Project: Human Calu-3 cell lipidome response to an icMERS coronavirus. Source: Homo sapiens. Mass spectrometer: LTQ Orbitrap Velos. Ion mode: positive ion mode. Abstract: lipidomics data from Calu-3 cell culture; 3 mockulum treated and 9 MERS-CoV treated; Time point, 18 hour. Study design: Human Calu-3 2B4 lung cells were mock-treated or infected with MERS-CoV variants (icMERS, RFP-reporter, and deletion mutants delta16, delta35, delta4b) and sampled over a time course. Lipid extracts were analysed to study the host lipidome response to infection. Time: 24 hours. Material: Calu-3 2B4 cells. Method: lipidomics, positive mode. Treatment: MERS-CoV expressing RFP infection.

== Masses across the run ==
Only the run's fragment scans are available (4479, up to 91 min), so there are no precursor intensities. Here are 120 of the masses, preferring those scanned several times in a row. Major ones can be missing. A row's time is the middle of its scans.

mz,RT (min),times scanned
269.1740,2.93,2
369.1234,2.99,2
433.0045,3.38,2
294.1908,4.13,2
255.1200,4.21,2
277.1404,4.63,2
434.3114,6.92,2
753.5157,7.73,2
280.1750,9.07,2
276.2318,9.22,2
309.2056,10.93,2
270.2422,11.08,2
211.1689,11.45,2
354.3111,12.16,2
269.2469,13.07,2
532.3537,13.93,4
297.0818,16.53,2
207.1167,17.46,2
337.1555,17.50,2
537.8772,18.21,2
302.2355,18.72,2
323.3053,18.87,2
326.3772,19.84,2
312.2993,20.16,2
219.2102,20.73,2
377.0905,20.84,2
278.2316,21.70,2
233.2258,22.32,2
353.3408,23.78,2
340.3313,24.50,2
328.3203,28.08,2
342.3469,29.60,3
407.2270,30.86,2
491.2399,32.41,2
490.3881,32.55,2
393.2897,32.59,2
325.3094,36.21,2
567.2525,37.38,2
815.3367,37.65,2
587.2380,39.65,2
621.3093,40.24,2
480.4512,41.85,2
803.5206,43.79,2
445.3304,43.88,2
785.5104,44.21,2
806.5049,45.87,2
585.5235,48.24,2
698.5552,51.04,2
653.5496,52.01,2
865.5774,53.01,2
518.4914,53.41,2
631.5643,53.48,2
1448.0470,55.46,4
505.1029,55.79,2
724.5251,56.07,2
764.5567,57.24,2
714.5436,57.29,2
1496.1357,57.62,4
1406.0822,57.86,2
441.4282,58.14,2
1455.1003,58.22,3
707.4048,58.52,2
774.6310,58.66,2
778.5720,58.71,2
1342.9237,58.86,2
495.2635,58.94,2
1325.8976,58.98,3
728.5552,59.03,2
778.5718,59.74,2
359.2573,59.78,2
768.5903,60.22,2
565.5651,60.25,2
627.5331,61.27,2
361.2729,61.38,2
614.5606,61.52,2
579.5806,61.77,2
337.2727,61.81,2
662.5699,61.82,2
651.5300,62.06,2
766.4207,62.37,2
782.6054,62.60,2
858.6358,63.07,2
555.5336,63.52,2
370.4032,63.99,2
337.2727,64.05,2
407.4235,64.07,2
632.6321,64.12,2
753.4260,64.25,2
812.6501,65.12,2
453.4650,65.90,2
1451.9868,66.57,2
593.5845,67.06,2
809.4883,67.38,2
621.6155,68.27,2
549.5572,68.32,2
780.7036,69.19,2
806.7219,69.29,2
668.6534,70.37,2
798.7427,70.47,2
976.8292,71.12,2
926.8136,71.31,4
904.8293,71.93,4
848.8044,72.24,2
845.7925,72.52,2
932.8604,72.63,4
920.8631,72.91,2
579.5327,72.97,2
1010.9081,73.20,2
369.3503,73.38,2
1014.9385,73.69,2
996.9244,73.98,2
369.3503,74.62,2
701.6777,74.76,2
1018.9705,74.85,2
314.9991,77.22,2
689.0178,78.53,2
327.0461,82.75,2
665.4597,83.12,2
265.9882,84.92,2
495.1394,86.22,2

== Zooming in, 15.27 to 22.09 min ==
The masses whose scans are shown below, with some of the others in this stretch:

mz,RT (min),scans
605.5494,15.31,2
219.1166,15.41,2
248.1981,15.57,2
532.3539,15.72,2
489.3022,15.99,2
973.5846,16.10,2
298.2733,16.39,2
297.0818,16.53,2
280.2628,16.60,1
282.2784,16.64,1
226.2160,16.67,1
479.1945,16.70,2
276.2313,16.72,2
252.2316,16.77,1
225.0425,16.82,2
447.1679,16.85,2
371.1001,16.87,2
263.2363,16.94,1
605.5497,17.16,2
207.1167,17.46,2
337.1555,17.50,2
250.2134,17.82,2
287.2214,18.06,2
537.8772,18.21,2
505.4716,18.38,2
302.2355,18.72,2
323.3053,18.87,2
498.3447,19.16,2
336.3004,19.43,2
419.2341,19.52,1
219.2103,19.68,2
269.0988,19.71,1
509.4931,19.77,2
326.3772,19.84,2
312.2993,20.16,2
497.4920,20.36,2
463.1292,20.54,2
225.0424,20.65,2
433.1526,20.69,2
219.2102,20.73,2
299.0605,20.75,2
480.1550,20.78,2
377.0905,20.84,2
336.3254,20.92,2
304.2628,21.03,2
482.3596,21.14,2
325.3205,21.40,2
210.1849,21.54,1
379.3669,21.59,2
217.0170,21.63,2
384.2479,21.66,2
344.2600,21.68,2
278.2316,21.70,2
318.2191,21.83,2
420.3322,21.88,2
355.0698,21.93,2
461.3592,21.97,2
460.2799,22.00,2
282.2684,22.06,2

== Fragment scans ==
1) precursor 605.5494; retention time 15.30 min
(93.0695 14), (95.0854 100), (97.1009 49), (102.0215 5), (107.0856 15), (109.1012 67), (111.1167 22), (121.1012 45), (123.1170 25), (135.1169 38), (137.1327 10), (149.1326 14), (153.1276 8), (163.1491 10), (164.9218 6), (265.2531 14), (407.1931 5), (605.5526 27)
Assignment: Likely formula C39H74O5 ([M+H-H2O]+, ion C39H73O4+). Likely class: Glycerolipids.
Fragment ions: 605.5526 C39H73O4+ (precursor); 265.2531 C18H33O+; 163.1491 C12H19+; 153.1276 C10H17O+; 149.1326 C11H17+; 137.1327 C10H17+; 135.1169 C10H15+; 123.1170 C9H15+; 121.1012 C9H13+; 111.1167 C8H15+; 109.1012 C8H13+; 107.0856 C8H11+; 97.1009 C7H13+; 95.0854 C7H11+; 93.0695 C7H9+

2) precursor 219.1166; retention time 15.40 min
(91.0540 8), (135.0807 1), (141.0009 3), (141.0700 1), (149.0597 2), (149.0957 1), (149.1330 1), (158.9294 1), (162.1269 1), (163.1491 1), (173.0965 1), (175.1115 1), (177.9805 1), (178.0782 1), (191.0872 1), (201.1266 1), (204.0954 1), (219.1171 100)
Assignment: Tentative composition C17H15+. This spectrum alone may not be enough to confirm it.

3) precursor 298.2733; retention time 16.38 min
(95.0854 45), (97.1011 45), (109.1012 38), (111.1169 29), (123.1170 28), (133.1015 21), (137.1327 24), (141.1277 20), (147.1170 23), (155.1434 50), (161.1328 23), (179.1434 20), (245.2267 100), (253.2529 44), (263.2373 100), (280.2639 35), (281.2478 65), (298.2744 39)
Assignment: Composition C18H36NO2+; not identified further. Likely class: Fatty Acyls.
Chance of each structure for C18H35NO2 [M+H]+: CCCCCCCCCC(=O)CCCCCCCC(N)=O (in silico), p=0.13; 10-oxooctadecanamide, CCCCCCCCC(=O)CCCCCCCCC(N)=O, p=0.03; not listed, p=0.84
Fragment ions: 298.2744 C18H36NO2+ (precursor); 281.2478 C18H33O2+ (loss of NH3); 280.2639 C18H34NO+ (loss of H2O); 263.2373 C18H31O+ (loss of H2O + NH3); 253.2529 C17H33O+ (loss of CH3NO); 245.2267 C18H29+ (loss of 2 H2O + NH3); 161.1328 C12H17+; 155.1434 C10H19O+ (loss of C8H17NO); 147.1170 C11H15+; 141.1277 C9H17O+ (loss of C9H19NO); 137.1327 C10H17+ (loss of C8H19NO2); 133.1015 C10H13+; 123.1170 C9H15+ (loss of C9H21NO2); 111.1169 C8H15+ (loss of C10H21NO2); 109.1012 C8H13+ (loss of C10H23NO2); 97.1011 C7H13+; 95.0854 C7H11+

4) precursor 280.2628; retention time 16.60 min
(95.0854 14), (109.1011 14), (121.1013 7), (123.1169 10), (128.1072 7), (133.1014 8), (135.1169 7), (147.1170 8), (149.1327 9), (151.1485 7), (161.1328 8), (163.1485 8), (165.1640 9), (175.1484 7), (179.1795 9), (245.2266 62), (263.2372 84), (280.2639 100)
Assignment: Composition C18H34NO+; not identified further.
Fragment ions: 280.2639 C18H34NO+ (precursor); 263.2372 C18H31O+ (loss of NH3); 245.2266 C18H29+ (loss of H2O + NH3); 179.1795 C13H23+ (loss of C5H11NO); 165.1640 C12H21+ (loss of C6H13NO); 163.1485 C12H19+ (loss of C6H15NO); 151.1485 C11H19+ (loss of C7H15NO); 149.1327 C11H17+ (loss of C7H17NO); 147.1170 C11H15+; 135.1169 C10H15+ (loss of C8H19NO); 133.1014 C10H13+; 128.1072 C7H14NO+ (loss of C11H20); 123.1169 C9H15+ (loss of C9H19NO); 121.1013 C9H13+ (loss of C9H21NO); 109.1011 C8H13+ (loss of C10H21NO); 95.0854 C7H11+ (loss of C11H23NO)

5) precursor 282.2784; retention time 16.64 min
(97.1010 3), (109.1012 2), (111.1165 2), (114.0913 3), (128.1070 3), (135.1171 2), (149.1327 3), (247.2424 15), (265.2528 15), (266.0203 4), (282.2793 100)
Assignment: C18H35NO, [M+H]+: FA 18:1 amide or an isomer (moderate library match). Belongs to fatty acid amide.
Fragment ions: 282.2793 C18H36NO+ (precursor); 265.2528 C18H33O+ (loss of NH3); 247.2424 C18H31+ (loss of H2O + NH3); 149.1327 C11H17+; 135.1171 C10H15+; 114.0913 C6H12NO+ (loss of C12H24); 111.1165 C8H15+ (loss of C10H21NO); 97.1010 C7H13+ (loss of C11H23NO)

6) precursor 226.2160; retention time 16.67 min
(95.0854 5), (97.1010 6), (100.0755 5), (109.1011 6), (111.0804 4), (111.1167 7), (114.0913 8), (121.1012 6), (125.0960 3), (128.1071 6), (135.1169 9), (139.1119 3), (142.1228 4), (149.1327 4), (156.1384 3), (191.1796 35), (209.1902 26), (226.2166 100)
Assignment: Composition C14H28NO+; not identified further. Likely class: Fatty Acyls.
Fragment ions: 226.2166 C14H28NO+ (precursor); 209.1902 C14H25O+ (loss of NH3); 191.1796 C14H23+ (loss of H2O + NH3); 156.1384 C9H18NO+ (loss of C5H10); 149.1327 C11H17+; 142.1228 C8H16NO+ (loss of C6H12); 139.1119 C9H15O+ (loss of C5H13N); 128.1071 C7H14NO+ (loss of C7H14); 125.0960 C8H13O+ (loss of C6H15N); 121.1012 C9H13+; 114.0913 C6H12NO+ (loss of C8H16); 111.1167 C8H15+ (loss of C6H13NO); 111.0804 C7H11O+ (loss of C7H17N); 109.1011 C8H13+ (loss of C6H15NO); 100.0755 C5H10NO+ (loss of C9H18); 97.1010 C7H13+ (loss of C7H15NO); 95.0854 C7H11+ (loss of C7H17NO)

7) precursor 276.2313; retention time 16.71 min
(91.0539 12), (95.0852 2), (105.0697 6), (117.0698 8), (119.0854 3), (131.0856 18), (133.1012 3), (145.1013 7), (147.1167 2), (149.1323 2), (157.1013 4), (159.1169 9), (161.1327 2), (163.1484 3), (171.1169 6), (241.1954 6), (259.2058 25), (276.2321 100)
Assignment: Composition C18H30NO+; not identified further.
Fragment ions: 276.2321 C18H30NO+ (precursor); 259.2058 C18H27O+ (loss of NH3); 241.1954 C18H25+ (loss of H2O + NH3); 163.1484 C12H19+ (loss of C6H11NO); 161.1327 C12H17+ (loss of C6H13NO); 159.1169 C12H15+ (loss of C6H15NO); 149.1323 C11H17+ (loss of C7H13NO); 147.1167 C11H15+ (loss of C7H15NO); 145.1013 C11H13+ (loss of C7H17NO); 133.1012 C10H13+ (loss of C8H17NO); 131.0856 C10H11+ (loss of C8H19NO); 119.0854 C9H11+ (loss of C9H19NO); 117.0698 C9H9+ (loss of C9H21NO); 105.0697 C8H9+ (loss of C10H21NO); 95.0852 C7H11+ (loss of C11H19NO); 91.0539 C7H7+ (loss of C11H23NO)

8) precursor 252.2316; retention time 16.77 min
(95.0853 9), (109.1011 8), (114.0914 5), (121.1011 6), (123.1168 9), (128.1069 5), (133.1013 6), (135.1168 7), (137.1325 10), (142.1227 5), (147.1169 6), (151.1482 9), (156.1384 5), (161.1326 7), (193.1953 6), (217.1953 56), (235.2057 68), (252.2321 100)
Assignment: Composition C16H30NO+; not identified further. Likely class: Fatty Acyls.
Fragment ions: 252.2321 C16H30NO+ (precursor); 235.2057 C16H27O+ (loss of NH3); 217.1953 C16H25+ (loss of H2O + NH3); 193.1953 C14H25+ (loss of C2H5NO); 156.1384 C9H18NO+ (loss of C7H12); 151.1482 C11H19+ (loss of C5H11NO); 142.1227 C8H16NO+ (loss of C8H14); 137.1325 C10H17+ (loss of C6H13NO); 135.1168 C10H15+ (loss of C6H15NO); 133.1013 C10H13+; 128.1069 C7H14NO+ (loss of C9H16); 123.1168 C9H15+ (loss of C7H15NO); 121.1011 C9H13+ (loss of C7H17NO); 114.0914 C6H12NO+ (loss of C10H18); 109.1011 C8H13+ (loss of C8H17NO); 95.0853 C7H11+ (loss of C9H19NO)

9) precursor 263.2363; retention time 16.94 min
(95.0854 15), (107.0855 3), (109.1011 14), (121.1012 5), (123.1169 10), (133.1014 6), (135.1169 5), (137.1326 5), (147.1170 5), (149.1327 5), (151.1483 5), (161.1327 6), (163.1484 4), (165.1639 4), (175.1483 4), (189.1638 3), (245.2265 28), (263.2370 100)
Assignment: Composition C18H31O+; not identified further. Likely class: Fatty Acyls.
Fragment ions: 263.2370 C18H31O+ (precursor); 245.2265 C18H29+ (loss of H2O); 189.1638 C14H21+ (loss of C4H10O); 175.1483 C13H19+ (loss of C5H12O); 165.1639 C12H21+ (loss of C6H10O); 163.1484 C12H19+ (loss of C6H12O); 161.1327 C12H17+ (loss of C6H14O); 151.1483 C11H19+ (loss of C7H12O); 149.1327 C11H17+ (loss of C7H14O); 147.1170 C11H15+ (loss of C7H16O); 137.1326 C10H17+ (loss of C8H14O); 135.1169 C10H15+ (loss of C8H16O); 133.1014 C10H13+ (loss of C8H18O); 123.1169 C9H15+ (loss of C9H16O); 121.1012 C9H13+ (loss of C9H18O); 109.1011 C8H13+ (loss of C10H18O); 107.0855 C8H11+ (loss of C10H20O); 95.0854 C7H11+ (loss of C11H20O)

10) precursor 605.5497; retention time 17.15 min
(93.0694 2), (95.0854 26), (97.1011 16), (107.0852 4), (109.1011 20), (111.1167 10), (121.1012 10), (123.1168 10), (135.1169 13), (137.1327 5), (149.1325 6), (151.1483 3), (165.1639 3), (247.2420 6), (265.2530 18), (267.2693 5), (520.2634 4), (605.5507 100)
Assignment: Likely formula C39H74O5 ([M+H-H2O]+, ion C39H73O4+). Likely class: Glycerolipids.
Fragment ions: 605.5507 C39H73O4+ (precursor); 267.2693 C18H35O+; 265.2530 C18H33O+; 247.2420 C18H31+; 165.1639 C12H21+; 151.1483 C11H19+; 149.1325 C11H17+; 137.1327 C10H17+; 135.1169 C10H15+; 123.1168 C9H15+; 121.1012 C9H13+; 111.1167 C8H15+; 109.1011 C8H13+; 107.0852 C8H11+; 97.1011 C7H13+; 95.0854 C7H11+; 93.0694 C7H9+

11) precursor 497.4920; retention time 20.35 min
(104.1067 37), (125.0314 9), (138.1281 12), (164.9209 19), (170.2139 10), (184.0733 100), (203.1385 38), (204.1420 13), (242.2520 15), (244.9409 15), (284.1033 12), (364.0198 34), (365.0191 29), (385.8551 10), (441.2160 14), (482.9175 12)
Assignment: Small ions: 138.1281 C9H16N+, 104.1067 C5H14NO+. No confident formula. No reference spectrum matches.

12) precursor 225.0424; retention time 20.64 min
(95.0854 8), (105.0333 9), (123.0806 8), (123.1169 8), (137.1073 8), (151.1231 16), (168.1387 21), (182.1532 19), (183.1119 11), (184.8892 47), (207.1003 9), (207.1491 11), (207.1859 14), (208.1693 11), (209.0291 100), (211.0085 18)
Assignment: No confident formula. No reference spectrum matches.

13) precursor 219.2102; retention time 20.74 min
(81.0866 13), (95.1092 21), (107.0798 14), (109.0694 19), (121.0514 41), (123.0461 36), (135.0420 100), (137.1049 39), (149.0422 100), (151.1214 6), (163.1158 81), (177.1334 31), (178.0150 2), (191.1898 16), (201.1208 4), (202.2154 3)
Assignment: Composition C16H27+; not identified further. This scan alone may not settle the call. Some main peaks are unassigned, so the spectrum may be mixed.

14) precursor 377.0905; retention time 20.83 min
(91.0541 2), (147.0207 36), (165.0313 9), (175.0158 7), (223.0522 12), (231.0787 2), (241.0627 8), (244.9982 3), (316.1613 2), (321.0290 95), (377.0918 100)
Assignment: Likely metal adduct ion.

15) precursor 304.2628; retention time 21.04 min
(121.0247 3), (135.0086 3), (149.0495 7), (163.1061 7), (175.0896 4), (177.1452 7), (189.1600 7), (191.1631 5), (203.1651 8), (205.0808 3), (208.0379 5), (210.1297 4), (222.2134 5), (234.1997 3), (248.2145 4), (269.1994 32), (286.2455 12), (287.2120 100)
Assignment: Tentative composition C20H34NO+. Some main peaks are unassigned, so the spectrum may be mixed.

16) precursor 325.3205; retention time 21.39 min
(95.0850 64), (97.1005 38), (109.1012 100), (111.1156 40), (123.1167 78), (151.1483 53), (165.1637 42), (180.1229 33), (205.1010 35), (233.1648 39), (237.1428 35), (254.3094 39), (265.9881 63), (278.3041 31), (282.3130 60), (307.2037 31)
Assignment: Tentative composition C20H41N2O+.

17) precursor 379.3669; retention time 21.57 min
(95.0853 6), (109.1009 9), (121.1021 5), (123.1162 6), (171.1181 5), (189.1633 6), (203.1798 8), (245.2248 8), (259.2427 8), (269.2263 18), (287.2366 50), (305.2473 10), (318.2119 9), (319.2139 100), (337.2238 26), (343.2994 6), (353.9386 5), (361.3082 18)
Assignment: Tentative composition C24H47N2O+. This scan alone may not settle the call.

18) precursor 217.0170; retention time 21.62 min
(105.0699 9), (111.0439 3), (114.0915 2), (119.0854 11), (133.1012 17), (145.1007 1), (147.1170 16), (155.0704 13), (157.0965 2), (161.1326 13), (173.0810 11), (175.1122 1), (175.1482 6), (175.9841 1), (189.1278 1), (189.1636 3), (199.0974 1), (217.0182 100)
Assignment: No confident formula. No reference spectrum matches.

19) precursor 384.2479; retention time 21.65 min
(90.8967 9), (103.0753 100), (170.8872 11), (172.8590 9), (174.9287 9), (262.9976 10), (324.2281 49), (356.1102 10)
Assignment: Losses from the precursor: C2H4O2 to 324.2281. Small ions: 103.0753 C5H11O2+. Formula candidates: C19H34N3O5+ 0.20. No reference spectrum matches.

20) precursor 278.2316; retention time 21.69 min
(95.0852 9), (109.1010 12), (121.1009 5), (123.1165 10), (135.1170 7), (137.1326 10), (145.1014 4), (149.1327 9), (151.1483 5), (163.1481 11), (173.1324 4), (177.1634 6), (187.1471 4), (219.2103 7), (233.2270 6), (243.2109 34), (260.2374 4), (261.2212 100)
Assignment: No confident formula. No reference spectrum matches.

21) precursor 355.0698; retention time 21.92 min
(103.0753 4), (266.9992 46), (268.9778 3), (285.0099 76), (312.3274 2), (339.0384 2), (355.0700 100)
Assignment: Likely siloxane background ion.

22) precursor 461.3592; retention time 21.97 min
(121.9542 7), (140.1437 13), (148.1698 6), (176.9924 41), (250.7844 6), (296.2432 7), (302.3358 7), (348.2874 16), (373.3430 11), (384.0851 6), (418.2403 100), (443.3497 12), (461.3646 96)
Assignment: Losses from the precursor: H2O to 443.3497. Small ions: 140.1437 C9H18N+. No confident formula. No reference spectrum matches.

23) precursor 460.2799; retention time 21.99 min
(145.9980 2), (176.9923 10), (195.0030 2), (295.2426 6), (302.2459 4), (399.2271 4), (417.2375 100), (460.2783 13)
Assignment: A weak lead: LPE O-16:1, C21H44NO6P, [M+Na]+.
Fragment ions: 460.2783 C21H44NNaO6P+ (precursor); 417.2375 C19H39NaO6P+ (loss of C2H5N); 176.9923 C3H7NaO5P+

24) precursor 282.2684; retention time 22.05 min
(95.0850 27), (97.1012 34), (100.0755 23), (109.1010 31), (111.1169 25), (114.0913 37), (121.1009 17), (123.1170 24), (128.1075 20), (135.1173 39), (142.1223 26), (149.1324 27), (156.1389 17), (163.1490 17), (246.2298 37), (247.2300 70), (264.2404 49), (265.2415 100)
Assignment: No confident formula. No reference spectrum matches.

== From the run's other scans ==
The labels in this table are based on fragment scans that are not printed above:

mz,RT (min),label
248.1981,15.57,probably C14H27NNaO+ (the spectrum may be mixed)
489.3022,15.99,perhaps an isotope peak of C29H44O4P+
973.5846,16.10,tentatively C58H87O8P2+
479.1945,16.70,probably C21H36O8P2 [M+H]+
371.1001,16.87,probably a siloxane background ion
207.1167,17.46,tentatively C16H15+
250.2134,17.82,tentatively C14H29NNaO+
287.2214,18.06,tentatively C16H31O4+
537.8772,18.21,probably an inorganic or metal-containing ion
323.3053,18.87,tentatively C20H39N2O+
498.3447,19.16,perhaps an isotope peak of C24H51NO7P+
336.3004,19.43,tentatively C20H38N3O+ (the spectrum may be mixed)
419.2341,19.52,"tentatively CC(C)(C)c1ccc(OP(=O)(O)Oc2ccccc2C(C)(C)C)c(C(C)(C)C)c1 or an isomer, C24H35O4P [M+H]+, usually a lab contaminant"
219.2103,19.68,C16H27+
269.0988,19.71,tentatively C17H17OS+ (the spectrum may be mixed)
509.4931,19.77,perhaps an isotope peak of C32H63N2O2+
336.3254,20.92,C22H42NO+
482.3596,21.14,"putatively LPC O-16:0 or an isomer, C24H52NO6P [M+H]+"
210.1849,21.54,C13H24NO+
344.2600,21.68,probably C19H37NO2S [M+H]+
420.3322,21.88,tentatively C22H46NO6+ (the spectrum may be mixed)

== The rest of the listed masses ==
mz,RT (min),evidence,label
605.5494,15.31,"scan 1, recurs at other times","probably C39H74O5 [M+H-H2O]+ (perhaps background, or a peak's tail)"
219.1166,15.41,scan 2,tentatively C17H15+
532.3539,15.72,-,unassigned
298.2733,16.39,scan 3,C18H36NO2+
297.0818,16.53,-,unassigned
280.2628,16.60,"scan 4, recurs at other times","C18H34NO+ (perhaps background, or a peak's tail)"
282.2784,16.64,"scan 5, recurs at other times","tentatively FA 18:1 amide or an isomer, C18H35NO [M+H]+, usually a lab contaminant (perhaps background, or a peak's tail)"
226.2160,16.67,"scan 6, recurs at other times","C14H28NO+ (perhaps background, or a peak's tail)"
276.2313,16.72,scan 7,C18H30NO+
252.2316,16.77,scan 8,C16H30NO+
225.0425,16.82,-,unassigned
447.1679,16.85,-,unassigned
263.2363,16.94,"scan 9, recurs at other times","C18H31O+ (perhaps background, or a peak's tail)"
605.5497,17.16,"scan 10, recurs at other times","probably C39H74O5 [M+H-H2O]+ (perhaps background, or a peak's tail)"
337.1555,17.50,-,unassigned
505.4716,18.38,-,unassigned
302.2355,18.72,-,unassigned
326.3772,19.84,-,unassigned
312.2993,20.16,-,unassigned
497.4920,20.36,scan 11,unassigned
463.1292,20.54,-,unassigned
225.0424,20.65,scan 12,unassigned
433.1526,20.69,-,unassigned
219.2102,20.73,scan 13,probably C16H27+ (the spectrum may be mixed)
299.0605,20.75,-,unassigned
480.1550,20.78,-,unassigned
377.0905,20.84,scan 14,probably a metal adduct ion
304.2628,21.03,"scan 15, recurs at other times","tentatively C20H34NO+ (the spectrum may be mixed) (perhaps background, or a peak's tail)"
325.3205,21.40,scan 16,tentatively C20H41N2O+
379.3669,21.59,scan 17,tentatively C24H47N2O+
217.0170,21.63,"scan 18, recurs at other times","unassigned (perhaps background, or a peak's tail)"
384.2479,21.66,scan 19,unassigned
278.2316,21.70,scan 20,unassigned
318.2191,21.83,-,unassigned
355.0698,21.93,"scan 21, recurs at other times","probably a siloxane background ion (perhaps background, or a peak's tail)"
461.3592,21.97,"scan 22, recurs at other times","unassigned (perhaps background, or a peak's tail)"
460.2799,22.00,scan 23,"tentatively LPE O-16:1, C21H44NO6P [M+Na]+"
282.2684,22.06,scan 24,unassigned